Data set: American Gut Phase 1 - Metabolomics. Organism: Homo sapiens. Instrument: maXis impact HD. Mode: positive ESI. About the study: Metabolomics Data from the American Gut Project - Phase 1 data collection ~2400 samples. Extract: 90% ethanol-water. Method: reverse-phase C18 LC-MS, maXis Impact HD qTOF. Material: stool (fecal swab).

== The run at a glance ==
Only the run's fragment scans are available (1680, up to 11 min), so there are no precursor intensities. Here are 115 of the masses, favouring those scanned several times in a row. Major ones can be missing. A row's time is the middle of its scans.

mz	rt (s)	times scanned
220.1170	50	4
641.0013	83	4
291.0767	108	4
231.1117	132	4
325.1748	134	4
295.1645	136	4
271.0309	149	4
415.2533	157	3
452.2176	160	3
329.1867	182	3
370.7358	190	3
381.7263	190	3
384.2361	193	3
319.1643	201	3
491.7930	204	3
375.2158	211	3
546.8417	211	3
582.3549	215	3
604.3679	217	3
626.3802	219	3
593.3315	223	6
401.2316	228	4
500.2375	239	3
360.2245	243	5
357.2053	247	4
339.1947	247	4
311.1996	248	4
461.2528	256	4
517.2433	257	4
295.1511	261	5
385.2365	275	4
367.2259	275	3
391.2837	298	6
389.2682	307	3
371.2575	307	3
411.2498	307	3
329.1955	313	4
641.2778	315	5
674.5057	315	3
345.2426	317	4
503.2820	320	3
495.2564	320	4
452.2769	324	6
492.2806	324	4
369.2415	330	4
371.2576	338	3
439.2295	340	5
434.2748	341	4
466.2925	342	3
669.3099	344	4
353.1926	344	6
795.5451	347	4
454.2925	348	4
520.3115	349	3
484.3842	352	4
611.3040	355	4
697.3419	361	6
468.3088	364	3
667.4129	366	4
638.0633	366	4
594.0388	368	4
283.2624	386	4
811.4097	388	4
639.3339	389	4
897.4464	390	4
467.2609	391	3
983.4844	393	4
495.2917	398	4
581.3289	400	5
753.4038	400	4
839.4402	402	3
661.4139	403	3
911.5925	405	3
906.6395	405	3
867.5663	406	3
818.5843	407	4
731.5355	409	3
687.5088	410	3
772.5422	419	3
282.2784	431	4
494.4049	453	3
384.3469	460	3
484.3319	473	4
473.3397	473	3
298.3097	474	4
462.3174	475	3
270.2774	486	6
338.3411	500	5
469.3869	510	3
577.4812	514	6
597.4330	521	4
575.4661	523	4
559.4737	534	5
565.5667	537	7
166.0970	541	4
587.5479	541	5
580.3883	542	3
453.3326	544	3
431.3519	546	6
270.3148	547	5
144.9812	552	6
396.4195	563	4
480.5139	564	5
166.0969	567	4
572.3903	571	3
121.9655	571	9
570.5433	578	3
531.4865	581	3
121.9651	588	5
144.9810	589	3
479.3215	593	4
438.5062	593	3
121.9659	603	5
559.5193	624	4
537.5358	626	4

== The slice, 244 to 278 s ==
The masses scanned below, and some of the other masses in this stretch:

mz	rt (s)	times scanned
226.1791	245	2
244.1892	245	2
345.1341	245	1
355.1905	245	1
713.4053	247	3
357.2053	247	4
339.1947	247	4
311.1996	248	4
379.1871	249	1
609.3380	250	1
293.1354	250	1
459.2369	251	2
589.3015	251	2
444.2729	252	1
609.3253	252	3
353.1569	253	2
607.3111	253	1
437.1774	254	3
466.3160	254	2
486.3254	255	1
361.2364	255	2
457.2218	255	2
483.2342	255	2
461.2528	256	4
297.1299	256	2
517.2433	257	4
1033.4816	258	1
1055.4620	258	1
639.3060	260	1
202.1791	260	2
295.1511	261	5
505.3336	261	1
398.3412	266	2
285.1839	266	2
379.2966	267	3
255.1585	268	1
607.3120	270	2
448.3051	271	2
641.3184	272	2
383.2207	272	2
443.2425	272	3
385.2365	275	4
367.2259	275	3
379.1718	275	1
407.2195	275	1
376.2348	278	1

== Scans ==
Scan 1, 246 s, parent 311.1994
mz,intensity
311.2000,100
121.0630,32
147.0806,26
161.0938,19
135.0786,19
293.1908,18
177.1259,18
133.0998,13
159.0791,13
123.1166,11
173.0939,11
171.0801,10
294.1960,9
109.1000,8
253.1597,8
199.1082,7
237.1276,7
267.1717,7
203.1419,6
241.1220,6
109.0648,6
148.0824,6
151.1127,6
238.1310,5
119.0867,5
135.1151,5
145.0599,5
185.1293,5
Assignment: Ion formula C21H27O2+; adduct and structure open. A better scan would help confirm this.

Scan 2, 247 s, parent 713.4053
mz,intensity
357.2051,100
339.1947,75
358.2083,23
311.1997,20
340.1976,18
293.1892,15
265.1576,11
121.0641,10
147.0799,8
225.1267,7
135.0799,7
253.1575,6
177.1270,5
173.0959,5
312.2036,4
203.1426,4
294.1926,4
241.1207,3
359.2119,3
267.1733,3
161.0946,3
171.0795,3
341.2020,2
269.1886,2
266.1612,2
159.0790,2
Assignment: Ion formula C44H57O8+; adduct and structure open. Estimated probability 0.94.
Peaks:
  m/z 357.2051 C22H29O4+
  m/z 339.1947 C22H27O3+
  m/z 311.1997 C21H27O2+
  m/z 293.1892 C21H25O+
  m/z 265.1576 C19H21O+
  m/z 253.1575 C18H21O+
  m/z 225.1267 C16H17O+
  m/z 203.1426 C14H19O+
  m/z 177.1270 C12H17O+
  m/z 173.0959 C12H13O+
  m/z 147.0799 C10H11O+
  m/z 135.0799 C9H11O+
  m/z 121.0641 C8H9O+

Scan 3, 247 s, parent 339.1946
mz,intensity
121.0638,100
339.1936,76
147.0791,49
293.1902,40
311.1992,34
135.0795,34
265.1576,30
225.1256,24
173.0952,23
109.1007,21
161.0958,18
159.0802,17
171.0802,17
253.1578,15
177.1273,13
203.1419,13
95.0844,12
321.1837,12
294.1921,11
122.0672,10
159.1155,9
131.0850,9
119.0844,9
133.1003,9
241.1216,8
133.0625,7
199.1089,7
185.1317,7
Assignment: Ion formula C22H27O3+; adduct and structure open. Estimated probability 1.00. Class: Steroids and steroid derivatives.
Peaks:
  m/z 339.1936 C22H27O3+ (precursor)
  m/z 321.1837 C22H25O2+ loss of H2O
  m/z 311.1992 C21H27O2+ loss of CO
  m/z 293.1902 C21H25O+ loss of CH2O2
  m/z 265.1576 C19H21O+ loss of C3H6O2
  m/z 253.1578 C18H21O+ loss of C4H6O2
  m/z 241.1216 C16H17O2+ loss of C6H10O
  m/z 225.1256 C16H17O+
  m/z 203.1419 C14H19O+
  m/z 185.1317 C14H17+
  m/z 177.1273 C12H17O+
  m/z 173.0952 C12H13O+
  m/z 171.0802 C12H11O+
  m/z 161.0958 C11H13O+
  m/z 159.0802 C11H11O+
  m/z 147.0791 C10H11O+
  m/z 135.0795 C9H11O+
  m/z 133.1003 C10H13+
  m/z 131.0850 C10H11+
  m/z 121.0638 C8H9O+
  m/z 119.0844 C9H11+
  m/z 109.1007 C8H13+
  m/z 95.0844 C7H11+

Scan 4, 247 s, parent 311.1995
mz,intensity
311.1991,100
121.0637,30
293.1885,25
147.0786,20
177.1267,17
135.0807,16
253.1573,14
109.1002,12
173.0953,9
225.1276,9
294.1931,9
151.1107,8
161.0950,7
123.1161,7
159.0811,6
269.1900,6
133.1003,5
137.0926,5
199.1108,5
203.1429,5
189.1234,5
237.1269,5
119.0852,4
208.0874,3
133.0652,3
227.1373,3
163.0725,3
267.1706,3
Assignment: Ion formula C21H27O2+; adduct and structure open. May be an in-source fragment. Estimated probability 1.00.
Peaks:
  m/z 311.1991 C21H27O2+ (precursor)
  m/z 293.1885 C21H25O+ loss of H2O
  m/z 269.1900 C19H25O+ loss of C2H2O
  m/z 253.1573 C18H21O+ loss of C3H6O
  m/z 237.1269 C17H17O+ loss of C4H10O
  m/z 225.1276 C16H17O+ loss of C5H10O
  m/z 208.0874 C15H12O+•
  m/z 203.1429 C14H19O+
  m/z 199.1108 C14H15O+
  m/z 177.1267 C12H17O+
  m/z 173.0953 C12H13O+
  m/z 161.0950 C11H13O+
  m/z 159.0811 C11H11O+
  m/z 151.1107 C10H15O+
  m/z 135.0807 C9H11O+
  m/z 133.1003 C10H13+
  m/z 133.0652 C9H9O+
  m/z 123.1161 C9H15+
  m/z 121.0637 C8H9O+
  m/z 119.0852 C9H11+
  m/z 109.1002 C8H13+

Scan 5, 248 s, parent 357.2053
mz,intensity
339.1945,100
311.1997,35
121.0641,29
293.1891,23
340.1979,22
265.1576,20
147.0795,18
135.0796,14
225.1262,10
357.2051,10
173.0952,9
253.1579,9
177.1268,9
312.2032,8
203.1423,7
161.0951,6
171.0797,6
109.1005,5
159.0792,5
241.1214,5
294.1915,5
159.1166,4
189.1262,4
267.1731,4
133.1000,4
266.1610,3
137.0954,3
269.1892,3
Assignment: Ion formula C22H29O4+; adduct and structure open. Estimated probability 1.00.
Peaks:
  m/z 357.2051 C22H29O4+ (precursor)
  m/z 339.1945 C22H27O3+ loss of H2O
  m/z 311.1997 C21H27O2+ loss of CH2O2
  m/z 293.1891 C21H25O+ loss of CH2O2 + H2O
  m/z 265.1576 C19H21O+ loss of C3H8O3
  m/z 253.1579 C18H21O+
  m/z 241.1214 C16H17O2+
  m/z 225.1262 C16H17O+
  m/z 203.1423 C14H19O+
  m/z 189.1262 C13H17O+
  m/z 177.1268 C12H17O+
  m/z 173.0952 C12H13O+
  m/z 171.0797 C12H11O+
  m/z 161.0951 C11H13O+
  m/z 159.1166 C12H15+
  m/z 159.0792 C11H11O+
  m/z 147.0795 C10H11O+
  m/z 135.0796 C9H11O+
  m/z 121.0641 C8H9O+
  m/z 109.1005 C8H13+

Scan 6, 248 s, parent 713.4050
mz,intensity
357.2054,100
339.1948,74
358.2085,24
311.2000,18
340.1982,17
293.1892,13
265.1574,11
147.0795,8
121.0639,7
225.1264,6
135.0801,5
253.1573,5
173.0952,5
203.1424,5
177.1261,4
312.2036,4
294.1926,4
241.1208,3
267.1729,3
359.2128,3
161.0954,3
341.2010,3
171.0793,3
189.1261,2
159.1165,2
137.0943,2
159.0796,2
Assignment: Ion formula C44H57O8+; adduct and structure open. Estimated probability 0.94.
Peaks:
  m/z 357.2054 C22H29O4+
  m/z 339.1948 C22H27O3+
  m/z 311.2000 C21H27O2+
  m/z 293.1892 C21H25O+
  m/z 265.1574 C19H21O+
  m/z 253.1573 C18H21O+
  m/z 225.1264 C16H17O+
  m/z 203.1424 C14H19O+
  m/z 177.1261 C12H17O+
  m/z 173.0952 C12H13O+
  m/z 147.0795 C10H11O+
  m/z 135.0801 C9H11O+
  m/z 121.0639 C8H9O+

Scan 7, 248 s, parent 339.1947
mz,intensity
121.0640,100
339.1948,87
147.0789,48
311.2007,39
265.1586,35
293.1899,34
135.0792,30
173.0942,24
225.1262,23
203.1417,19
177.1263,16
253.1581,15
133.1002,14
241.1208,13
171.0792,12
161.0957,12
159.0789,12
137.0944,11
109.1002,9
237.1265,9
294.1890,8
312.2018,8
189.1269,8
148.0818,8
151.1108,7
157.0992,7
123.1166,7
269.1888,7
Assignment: Ion formula C22H27O3+; adduct and structure open. Estimated probability 1.00.
Peaks:
  m/z 339.1948 C22H27O3+ (precursor)
  m/z 311.2007 C21H27O2+ loss of CO
  m/z 293.1899 C21H25O+ loss of CH2O2
  m/z 269.1888 C19H25O+ loss of C3H2O2
  m/z 265.1586 C19H21O+ loss of C3H6O2
  m/z 253.1581 C18H21O+ loss of C4H6O2
  m/z 241.1208 C16H17O2+ loss of C6H10O
  m/z 237.1265 C17H17O+
  m/z 225.1262 C16H17O+
  m/z 203.1417 C14H19O+
  m/z 189.1269 C13H17O+
  m/z 177.1263 C12H17O+
  m/z 171.0792 C12H11O+
  m/z 161.0957 C11H13O+
  m/z 151.1108 C10H15O+
  m/z 135.0792 C9H11O+
  m/z 133.1002 C10H13+
  m/z 123.1166 C9H15+
  m/z 121.0640 C8H9O+
  m/z 109.1002 C8H13+

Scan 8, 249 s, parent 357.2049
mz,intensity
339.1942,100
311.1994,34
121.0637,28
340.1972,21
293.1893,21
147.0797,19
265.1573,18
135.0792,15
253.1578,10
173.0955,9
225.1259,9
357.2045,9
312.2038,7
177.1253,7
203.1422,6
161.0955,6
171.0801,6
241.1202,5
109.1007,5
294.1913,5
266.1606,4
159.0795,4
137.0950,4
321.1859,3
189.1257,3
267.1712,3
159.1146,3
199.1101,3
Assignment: Ion formula C22H29O4+; adduct and structure open. Estimated probability 1.00.
Peaks:
  m/z 357.2045 C22H29O4+ (precursor)
  m/z 339.1942 C22H27O3+ loss of H2O
  m/z 311.1994 C21H27O2+ loss of CH2O2
  m/z 293.1893 C21H25O+ loss of CH2O2 + H2O
  m/z 265.1573 C19H21O+ loss of C3H8O3
  m/z 253.1578 C18H21O+
  m/z 225.1259 C16H17O+
  m/z 203.1422 C14H19O+
  m/z 173.0955 C12H13O+
  m/z 171.0801 C12H11O+
  m/z 161.0955 C11H13O+
  m/z 159.0795 C11H11O+
  m/z 147.0797 C10H11O+
  m/z 135.0792 C9H11O+
  m/z 121.0637 C8H9O+
  m/z 109.1007 C8H13+

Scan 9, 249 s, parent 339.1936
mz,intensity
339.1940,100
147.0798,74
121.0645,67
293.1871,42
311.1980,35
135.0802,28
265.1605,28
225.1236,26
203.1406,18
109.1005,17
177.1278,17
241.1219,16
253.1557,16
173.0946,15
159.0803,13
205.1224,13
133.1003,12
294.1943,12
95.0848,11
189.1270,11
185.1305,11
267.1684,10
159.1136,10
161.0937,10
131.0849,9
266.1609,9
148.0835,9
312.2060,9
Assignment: Ion formula C22H27O3+; adduct and structure open. Estimated probability 1.00.
Peaks:
  m/z 339.1940 C22H27O3+ (precursor)
  m/z 311.1980 C21H27O2+ loss of CO
  m/z 241.1219 C16H17O2+ loss of C6H10O
  m/z 205.1224 C13H17O2+
  m/z 189.1270 C13H17O+
  m/z 177.1278 C12H17O+
  m/z 159.0803 C11H11O+
  m/z 147.0798 C10H11O+
  m/z 135.0802 C9H11O+
  m/z 133.1003 C10H13+
  m/z 131.0849 C10H11+
  m/z 121.0645 C8H9O+
  m/z 109.1005 C8H13+
  m/z 95.0848 C7H11+

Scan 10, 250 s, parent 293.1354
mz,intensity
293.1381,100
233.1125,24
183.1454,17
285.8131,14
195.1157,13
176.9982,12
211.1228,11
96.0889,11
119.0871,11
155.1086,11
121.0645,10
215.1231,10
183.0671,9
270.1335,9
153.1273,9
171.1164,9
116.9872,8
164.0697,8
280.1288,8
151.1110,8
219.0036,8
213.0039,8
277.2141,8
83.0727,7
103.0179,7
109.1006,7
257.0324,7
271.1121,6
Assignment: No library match. Formula: undetermined. Low-mass fragments fit 153.1273 C10H17O+, 109.1006 C8H13+.

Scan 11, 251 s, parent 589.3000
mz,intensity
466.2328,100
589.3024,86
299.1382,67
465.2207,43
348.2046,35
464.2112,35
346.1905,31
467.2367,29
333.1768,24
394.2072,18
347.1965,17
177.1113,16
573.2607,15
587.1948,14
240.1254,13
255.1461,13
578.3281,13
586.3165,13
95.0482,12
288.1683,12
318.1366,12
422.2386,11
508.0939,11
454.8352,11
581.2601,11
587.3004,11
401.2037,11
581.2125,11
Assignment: Tentative composition C33H41N4O6+. Estimated probability 0.81. Class: Tetrapyrroles and derivatives. A better scan would help confirm this.
Peaks:
  m/z 466.2328 C26H32N3O5+
  m/z 464.2112 C30H28N2O3+•
  m/z 422.2386 C22H34N2O6+•
  m/z 394.2072 C20H30N2O6+•
  m/z 348.2046 C22H26N3O+
  m/z 347.1965 C19H27N2O4+
  m/z 346.1905 C22H24N3O+
  m/z 333.1768 C13H25N4O6+
  m/z 318.1366 C20H18N2O2+•
  m/z 299.1382 C17H19N2O3+
  m/z 288.1683 C16H22N3O2+
  m/z 240.1254 C15H16N2O+•
  m/z 95.0482 C6H7O+

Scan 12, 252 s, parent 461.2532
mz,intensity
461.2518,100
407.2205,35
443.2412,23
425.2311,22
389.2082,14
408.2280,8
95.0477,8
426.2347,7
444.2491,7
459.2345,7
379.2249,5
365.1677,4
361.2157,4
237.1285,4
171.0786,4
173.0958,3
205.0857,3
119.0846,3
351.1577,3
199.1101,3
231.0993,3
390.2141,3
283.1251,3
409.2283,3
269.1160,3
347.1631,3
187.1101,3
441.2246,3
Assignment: Likely formula C26H36O7 ([M+H]+, ion C26H37O7+). Estimated probability 0.93.
Peaks:
  m/z 461.2518 C26H37O7+ (precursor)
  m/z 444.2491 C26H36O6+•
  m/z 443.2412 C26H35O6+ loss of H2O
  m/z 425.2311 C26H33O5+ loss of 2 H2O
  m/z 408.2280 C26H32O4+•
  m/z 407.2205 C26H31O4+ loss of 3 H2O
  m/z 389.2082 C26H29O3+
  m/z 379.2249 C25H31O3+
  m/z 361.2157 C25H29O2+
  m/z 347.1631 C23H23O3+
  m/z 269.1160 C17H17O3+
  m/z 205.0857 C12H13O3+
  m/z 199.1101 C14H15O+
  m/z 173.0958 C12H13O+
  m/z 119.0846 C9H11+

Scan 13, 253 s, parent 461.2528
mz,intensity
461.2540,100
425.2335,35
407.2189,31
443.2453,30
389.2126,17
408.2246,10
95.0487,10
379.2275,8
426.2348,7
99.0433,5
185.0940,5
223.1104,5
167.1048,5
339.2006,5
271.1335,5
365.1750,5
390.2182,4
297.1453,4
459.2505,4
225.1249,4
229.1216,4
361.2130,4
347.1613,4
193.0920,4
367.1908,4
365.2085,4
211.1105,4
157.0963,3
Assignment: Likely formula C26H36O7 ([M+H]+, ion C26H37O7+). Estimated probability 0.93.
Peaks:
  m/z 425.2335 C26H33O5+ loss of 2 H2O
  m/z 407.2189 C26H31O4+ loss of 3 H2O
  m/z 389.2126 C26H29O3+
  m/z 379.2275 C25H31O3+
  m/z 367.1908 C23H27O4+
  m/z 365.2085 C24H29O3+
  m/z 365.1750 C23H25O4+
  m/z 271.1335 C17H19O3+
  m/z 229.1216 C15H17O2+
  m/z 223.1104 C16H15O+
  m/z 211.1105 C15H15O+
  m/z 99.0433 C5H7O2+
  m/z 95.0487 C6H7O+

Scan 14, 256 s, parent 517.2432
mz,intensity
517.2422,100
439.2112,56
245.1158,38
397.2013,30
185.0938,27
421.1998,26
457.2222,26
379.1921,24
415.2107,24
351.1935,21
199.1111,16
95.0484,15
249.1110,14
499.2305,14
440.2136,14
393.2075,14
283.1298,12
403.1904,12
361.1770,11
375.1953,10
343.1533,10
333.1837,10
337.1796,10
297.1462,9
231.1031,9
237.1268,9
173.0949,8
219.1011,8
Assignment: Likely formula C28H36O9 ([M+H]+, ion C28H37O9+). Estimated probability 0.96.
Peaks:
  m/z 517.2422 C28H37O9+ (precursor)
  m/z 499.2305 C28H35O8+ loss of H2O
  m/z 457.2222 C26H33O7+ loss of C2H4O2
  m/z 439.2112 C26H31O6+ loss of C2H6O3
  m/z 421.1998 C26H29O5+
  m/z 415.2107 C24H31O6+
  m/z 403.1904 C26H27O4+
  m/z 397.2013 C24H29O5+
  m/z 393.2075 C25H29O4+
  m/z 375.1953 C25H27O3+
  m/z 351.1935 C23H27O3+
  m/z 343.1533 C20H23O5+
  m/z 337.1796 C22H25O3+
  m/z 333.1837 C23H25O2+
  m/z 297.1462 C19H21O3+
  m/z 249.1110 C14H17O4+
  m/z 245.1158 C15H17O3+
  m/z 237.1268 C17H17O+
  m/z 219.1011 C13H15O3+
  m/z 199.1111 C14H15O+
  m/z 173.0949 C12H13O+
  m/z 95.0484 C6H7O+

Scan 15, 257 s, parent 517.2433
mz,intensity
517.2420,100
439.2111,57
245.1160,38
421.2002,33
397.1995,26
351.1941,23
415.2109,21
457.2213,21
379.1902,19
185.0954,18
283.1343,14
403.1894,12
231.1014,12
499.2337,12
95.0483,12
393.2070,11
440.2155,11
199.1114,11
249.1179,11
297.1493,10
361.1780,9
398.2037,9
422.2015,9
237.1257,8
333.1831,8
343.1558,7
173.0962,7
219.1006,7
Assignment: Likely formula C28H36O9 ([M+H]+, ion C28H37O9+). Estimated probability 0.96.
Peaks:
  m/z 517.2420 C28H37O9+ (precursor)
  m/z 499.2337 C28H35O8+ loss of H2O
  m/z 457.2213 C26H33O7+ loss of C2H4O2
  m/z 439.2111 C26H31O6+ loss of C2H6O3
  m/z 421.2002 C26H29O5+
  m/z 415.2109 C24H31O6+
  m/z 403.1894 C26H27O4+
  m/z 397.1995 C24H29O5+
  m/z 393.2070 C25H29O4+
  m/z 379.1902 C24H27O4+
  m/z 351.1941 C23H27O3+
  m/z 333.1831 C23H25O2+
  m/z 297.1493 C19H21O3+
  m/z 245.1160 C15H17O3+
  m/z 237.1257 C17H17O+
  m/z 231.1014 C14H15O3+
  m/z 219.1006 C13H15O3+
  m/z 199.1114 C14H15O+
  m/z 185.0954 C13H13O+
  m/z 173.0962 C12H13O+
  m/z 95.0483 C6H7O+

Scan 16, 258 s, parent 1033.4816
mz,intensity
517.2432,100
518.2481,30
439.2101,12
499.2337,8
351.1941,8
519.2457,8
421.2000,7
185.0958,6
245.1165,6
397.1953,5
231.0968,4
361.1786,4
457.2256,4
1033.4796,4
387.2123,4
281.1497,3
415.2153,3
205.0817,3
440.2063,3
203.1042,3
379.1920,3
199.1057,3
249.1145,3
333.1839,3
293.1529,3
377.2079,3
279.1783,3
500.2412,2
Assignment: Comes out with scan 14, and the two masses fit one molecule, C28H36O9, as [M+H]+ there and [2M+H]+ here. The ion is then C56H73O18+.
Peaks:
  m/z 1033.4796 C56H73O18+ (precursor)
  m/z 517.2432 C28H37O9+
  m/z 499.2337 C28H35O8+
  m/z 457.2256 C19H37O12+
  m/z 439.2101 C26H31O6+
  m/z 421.2000 C26H29O5+
  m/z 397.1953 C31H25+
  m/z 361.1786 C24H25O3+
  m/z 351.1941 C23H27O3+
  m/z 245.1165 C15H17O3+
  m/z 185.0958 C13H13O+

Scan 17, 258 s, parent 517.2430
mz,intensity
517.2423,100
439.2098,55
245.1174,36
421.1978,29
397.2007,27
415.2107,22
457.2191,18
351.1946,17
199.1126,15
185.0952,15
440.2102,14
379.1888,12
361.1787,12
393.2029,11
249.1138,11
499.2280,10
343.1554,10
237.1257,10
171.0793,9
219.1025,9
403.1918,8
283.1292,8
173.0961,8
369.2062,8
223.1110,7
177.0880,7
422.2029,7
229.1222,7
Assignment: Likely formula C28H36O9 ([M+H]+, ion C28H37O9+). Estimated probability 0.93.
Peaks:
  m/z 517.2423 C28H37O9+ (precursor)
  m/z 457.2191 C26H33O7+ loss of C2H4O2
  m/z 439.2098 C26H31O6+ loss of C2H6O3
  m/z 421.1978 C26H29O5+
  m/z 415.2107 C24H31O6+
  m/z 403.1918 C26H27O4+
  m/z 397.2007 C24H29O5+
  m/z 393.2029 C25H29O4+
  m/z 379.1888 C24H27O4+
  m/z 369.2062 C23H29O4+
  m/z 351.1946 C23H27O3+
  m/z 343.1554 C20H23O5+
  m/z 245.1174 C15H17O3+
  m/z 237.1257 C17H17O+
  m/z 229.1222 C15H17O2+
  m/z 223.1110 C16H15O+
  m/z 219.1025 C13H15O3+
  m/z 185.0952 C13H13O+
  m/z 173.0961 C12H13O+
  m/z 171.0793 C12H11O+

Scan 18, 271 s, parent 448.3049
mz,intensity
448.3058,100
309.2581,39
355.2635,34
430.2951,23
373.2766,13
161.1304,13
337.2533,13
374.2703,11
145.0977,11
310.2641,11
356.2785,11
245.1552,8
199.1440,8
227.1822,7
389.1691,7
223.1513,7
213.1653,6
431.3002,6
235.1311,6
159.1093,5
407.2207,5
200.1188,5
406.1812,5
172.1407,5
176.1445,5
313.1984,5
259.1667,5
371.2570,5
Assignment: Ion formula C26H42NO5+; adduct and structure open. Estimated probability 0.97.
Peaks:
  m/z 448.3058 C26H42NO5+ (precursor)
  m/z 430.2951 C26H40NO4+ loss of H2O
  m/z 374.2703 C23H36NO3+ loss of C3H6O2
  m/z 371.2570 C24H35O3+ loss of C2H7NO2
  m/z 356.2785 C20H38NO4+ loss of C6H4O
  m/z 355.2635 C24H35O2+ loss of C2H7NO3
  m/z 337.2533 C24H33O+
  m/z 313.1984 C17H29O5+
  m/z 309.2581 C23H33+
  m/z 235.1311 C14H19O3+
  m/z 200.1188 C14H16O+•

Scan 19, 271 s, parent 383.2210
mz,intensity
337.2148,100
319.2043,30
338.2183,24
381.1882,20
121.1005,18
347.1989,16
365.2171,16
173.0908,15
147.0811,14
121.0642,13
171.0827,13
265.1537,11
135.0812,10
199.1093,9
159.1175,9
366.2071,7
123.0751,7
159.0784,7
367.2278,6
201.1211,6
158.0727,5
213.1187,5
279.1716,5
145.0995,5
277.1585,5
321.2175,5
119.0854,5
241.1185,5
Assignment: Ion formula C24H31O4+; adduct and structure open. Estimated probability 0.99.
Peaks:
  m/z 347.1989 C24H27O2+ loss of 2 H2O
  m/z 337.2148 C23H29O2+ loss of CH2O2
  m/z 319.2043 C23H27O+ loss of CH2O2 + H2O
  m/z 277.1585 C20H21O+
  m/z 159.1175 C12H15+
  m/z 147.0811 C10H11O+
  m/z 135.0812 C9H11O+
  m/z 121.1005 C9H13+
  m/z 121.0642 C8H9O+
  m/z 119.0854 C9H11+

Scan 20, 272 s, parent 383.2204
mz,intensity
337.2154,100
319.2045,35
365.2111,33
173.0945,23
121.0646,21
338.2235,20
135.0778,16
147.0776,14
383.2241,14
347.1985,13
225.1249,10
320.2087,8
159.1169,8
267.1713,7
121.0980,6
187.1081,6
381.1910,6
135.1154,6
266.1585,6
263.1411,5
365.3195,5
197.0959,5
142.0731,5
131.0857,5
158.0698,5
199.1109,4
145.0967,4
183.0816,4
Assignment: Ion formula C24H31O4+; adduct and structure open. Estimated probability 0.98.
Candidates, with the chance of each:
  CC(C=CC(=O)O)C1CCC2C3C(O)CC4=CC(=O)C=CC4(C)C3CC(O)C12C as [M+H-H2O]+: 0.10
  CC(C=CC(=O)O)C1CCC2C3CCC4=CC(=O)C=CC4(C)C3CC(=O)C12C as [M+H]+ (in silico): 0.09
  not listed: 0.81
Peaks:
  m/z 383.2241 C24H31O4+ (precursor)
  m/z 365.2111 C24H29O3+ loss of H2O
  m/z 347.1985 C24H27O2+ loss of 2 H2O
  m/z 338.2235 C23H30O2+•
  m/z 337.2154 C23H29O2+ loss of CH2O2
  m/z 319.2045 C23H27O+ loss of CH2O2 + H2O
  m/z 263.1411 C19H19O+
  m/z 199.1109 C14H15O+
  m/z 197.0959 C14H13O+
  m/z 159.1169 C12H15+
  m/z 131.0857 C10H11+
  m/z 121.0646 C8H9O+

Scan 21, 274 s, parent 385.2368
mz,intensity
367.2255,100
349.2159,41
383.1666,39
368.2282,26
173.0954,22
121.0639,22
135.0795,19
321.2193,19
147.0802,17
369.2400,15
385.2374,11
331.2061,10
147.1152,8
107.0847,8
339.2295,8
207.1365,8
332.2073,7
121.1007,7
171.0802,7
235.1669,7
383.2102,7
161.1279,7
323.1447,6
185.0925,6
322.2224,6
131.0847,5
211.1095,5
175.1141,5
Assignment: Likely formula C24H32O4 ([M+H]+, ion C24H33O4+). Estimated probability 0.92.
Candidates for C24H32O4 [M+H]+, with the chance of each:
  CC(CCC(=O)O)C1CCC2C3CCC4=CC(=O)C=CC4(C)C3CC(=O)C12C: 0.29
  CC12C=CC(=O)C=C1CCC1C2CCC2(C)C1C1CCC1C2(O)CCC(=O)O: 0.07
  not listed: 0.64
Peaks:
  m/z 385.2374 C24H33O4+ (precursor)
  m/z 367.2255 C24H31O3+ loss of H2O
  m/z 349.2159 C24H29O2+ loss of 2 H2O
  m/z 339.2295 C23H31O2+ loss of CH2O2
  m/z 331.2061 C24H27O+ loss of 3 H2O
  m/z 321.2193 C23H29O+ loss of CH2O2 + H2O
  m/z 207.1365 C13H19O2+
  m/z 173.0954 C12H13O+
  m/z 171.0802 C12H11O+
  m/z 147.0802 C10H11O+
  m/z 135.0795 C9H11O+
  m/z 131.0847 C10H11+
  m/z 121.1007 C9H13+
  m/z 121.0639 C8H9O+
  m/z 107.0847 C8H11+

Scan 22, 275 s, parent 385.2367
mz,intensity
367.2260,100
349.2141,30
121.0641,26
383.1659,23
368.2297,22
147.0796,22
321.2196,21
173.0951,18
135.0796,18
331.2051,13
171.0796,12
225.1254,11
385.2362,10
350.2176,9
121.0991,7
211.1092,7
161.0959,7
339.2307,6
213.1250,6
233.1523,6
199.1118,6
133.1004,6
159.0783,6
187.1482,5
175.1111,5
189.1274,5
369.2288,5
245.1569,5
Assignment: Ion formula C24H33O4+; adduct and structure open. Estimated probability 1.00.
Peaks:
  m/z 385.2362 C24H33O4+ (precursor)
  m/z 367.2260 C24H31O3+ loss of H2O
  m/z 349.2141 C24H29O2+ loss of 2 H2O
  m/z 339.2307 C23H31O2+ loss of CH2O2
  m/z 331.2051 C24H27O+ loss of 3 H2O
  m/z 321.2196 C23H29O+ loss of CH2O2 + H2O
  m/z 233.1523 C15H21O2+
  m/z 199.1118 C14H15O+
  m/z 189.1274 C13H17O+
  m/z 187.1482 C14H19+
  m/z 175.1111 C12H15O+
  m/z 173.0951 C12H13O+
  m/z 171.0796 C12H11O+
  m/z 161.0959 C11H13O+
  m/z 147.0796 C10H11O+
  m/z 135.0796 C9H11O+
  m/z 133.1004 C10H13+
  m/z 121.0641 C8H9O+

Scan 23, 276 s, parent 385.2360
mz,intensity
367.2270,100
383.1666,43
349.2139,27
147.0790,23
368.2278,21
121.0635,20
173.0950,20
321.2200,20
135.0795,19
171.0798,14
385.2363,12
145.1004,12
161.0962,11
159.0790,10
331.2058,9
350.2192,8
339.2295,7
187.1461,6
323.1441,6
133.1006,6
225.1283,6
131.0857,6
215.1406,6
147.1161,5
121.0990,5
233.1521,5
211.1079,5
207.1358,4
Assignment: Ion formula C24H33O4+; adduct and structure open. Estimated probability 1.00.
Peaks:
  m/z 385.2363 C24H33O4+ (precursor)
  m/z 367.2270 C24H31O3+ loss of H2O
  m/z 349.2139 C24H29O2+ loss of 2 H2O
  m/z 339.2295 C23H31O2+ loss of CH2O2
  m/z 331.2058 C24H27O+ loss of 3 H2O
  m/z 321.2200 C23H29O+ loss of CH2O2 + H2O
  m/z 233.1521 C15H21O2+
  m/z 225.1283 C16H17O+
  m/z 173.0950 C12H13O+
  m/z 171.0798 C12H11O+
  m/z 161.0962 C11H13O+
  m/z 147.1161 C11H15+
  m/z 145.1004 C11H13+
  m/z 135.0795 C9H11O+
  m/z 133.1006 C10H13+
  m/z 131.0857 C10H11+

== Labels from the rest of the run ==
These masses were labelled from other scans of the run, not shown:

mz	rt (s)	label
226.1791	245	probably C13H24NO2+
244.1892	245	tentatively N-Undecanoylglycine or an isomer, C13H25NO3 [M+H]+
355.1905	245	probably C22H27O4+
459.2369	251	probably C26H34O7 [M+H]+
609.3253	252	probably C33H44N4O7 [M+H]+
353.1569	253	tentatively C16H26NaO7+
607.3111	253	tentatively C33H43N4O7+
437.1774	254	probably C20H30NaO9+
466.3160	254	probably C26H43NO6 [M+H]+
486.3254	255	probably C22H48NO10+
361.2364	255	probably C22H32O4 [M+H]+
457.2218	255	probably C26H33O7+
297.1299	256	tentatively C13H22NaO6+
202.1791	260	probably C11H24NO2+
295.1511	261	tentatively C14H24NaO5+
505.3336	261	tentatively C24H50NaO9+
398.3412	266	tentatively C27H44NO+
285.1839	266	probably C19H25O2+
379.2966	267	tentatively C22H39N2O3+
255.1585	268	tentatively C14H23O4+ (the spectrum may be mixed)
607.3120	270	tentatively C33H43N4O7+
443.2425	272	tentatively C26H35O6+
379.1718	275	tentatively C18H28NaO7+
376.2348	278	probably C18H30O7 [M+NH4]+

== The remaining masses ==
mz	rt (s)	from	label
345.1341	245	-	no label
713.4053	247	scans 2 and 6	C44H57O8+
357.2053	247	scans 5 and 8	C22H29O4+
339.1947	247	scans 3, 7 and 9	C22H27O3+
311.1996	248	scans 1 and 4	probably C21H27O2+
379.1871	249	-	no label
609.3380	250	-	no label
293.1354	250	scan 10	no label
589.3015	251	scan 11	tentatively C33H41N4O6+
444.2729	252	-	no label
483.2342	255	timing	probably [M+Na]+ of the molecule that gives 461.2528 (C26H36O7)
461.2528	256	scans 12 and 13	probably C26H36O7 [M+H]+
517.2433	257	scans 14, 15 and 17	probably C28H36O9 [M+H]+
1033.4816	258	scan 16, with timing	probably [2M+H]+ of the molecule that gives 517.2433 (C28H36O9)
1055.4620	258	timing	probably [2M+Na]+ of the molecule that gives 517.2433 (C28H36O9)
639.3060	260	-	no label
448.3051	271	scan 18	C26H42NO5+
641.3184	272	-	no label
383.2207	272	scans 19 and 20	C24H31O4+
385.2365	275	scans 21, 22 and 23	probably C24H32O4 [M+H]+
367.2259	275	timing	probably [M+H-H2O]+ of the molecule that gives 385.2365 (C24H32O4)
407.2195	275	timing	probably [M+Na]+ of the molecule that gives 385.2365 (C24H32O4)

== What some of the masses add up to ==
- At 256 s, 2 masses probably come from one molecule, C26H36O7: 461.2528 [M+H]+ and 483.2342 [M+Na]+.
- At 257 s, 3 masses probably come from one molecule, C28H36O9: 517.2433 [M+H]+, 1033.4816 [2M+H]+ and 1055.4620 [2M+Na]+.
- At 275 s, 3 masses probably come from one molecule, C24H32O4: 385.2365 [M+H]+, 407.2195 [M+Na]+ and 367.2259 [M+H-H2O]+.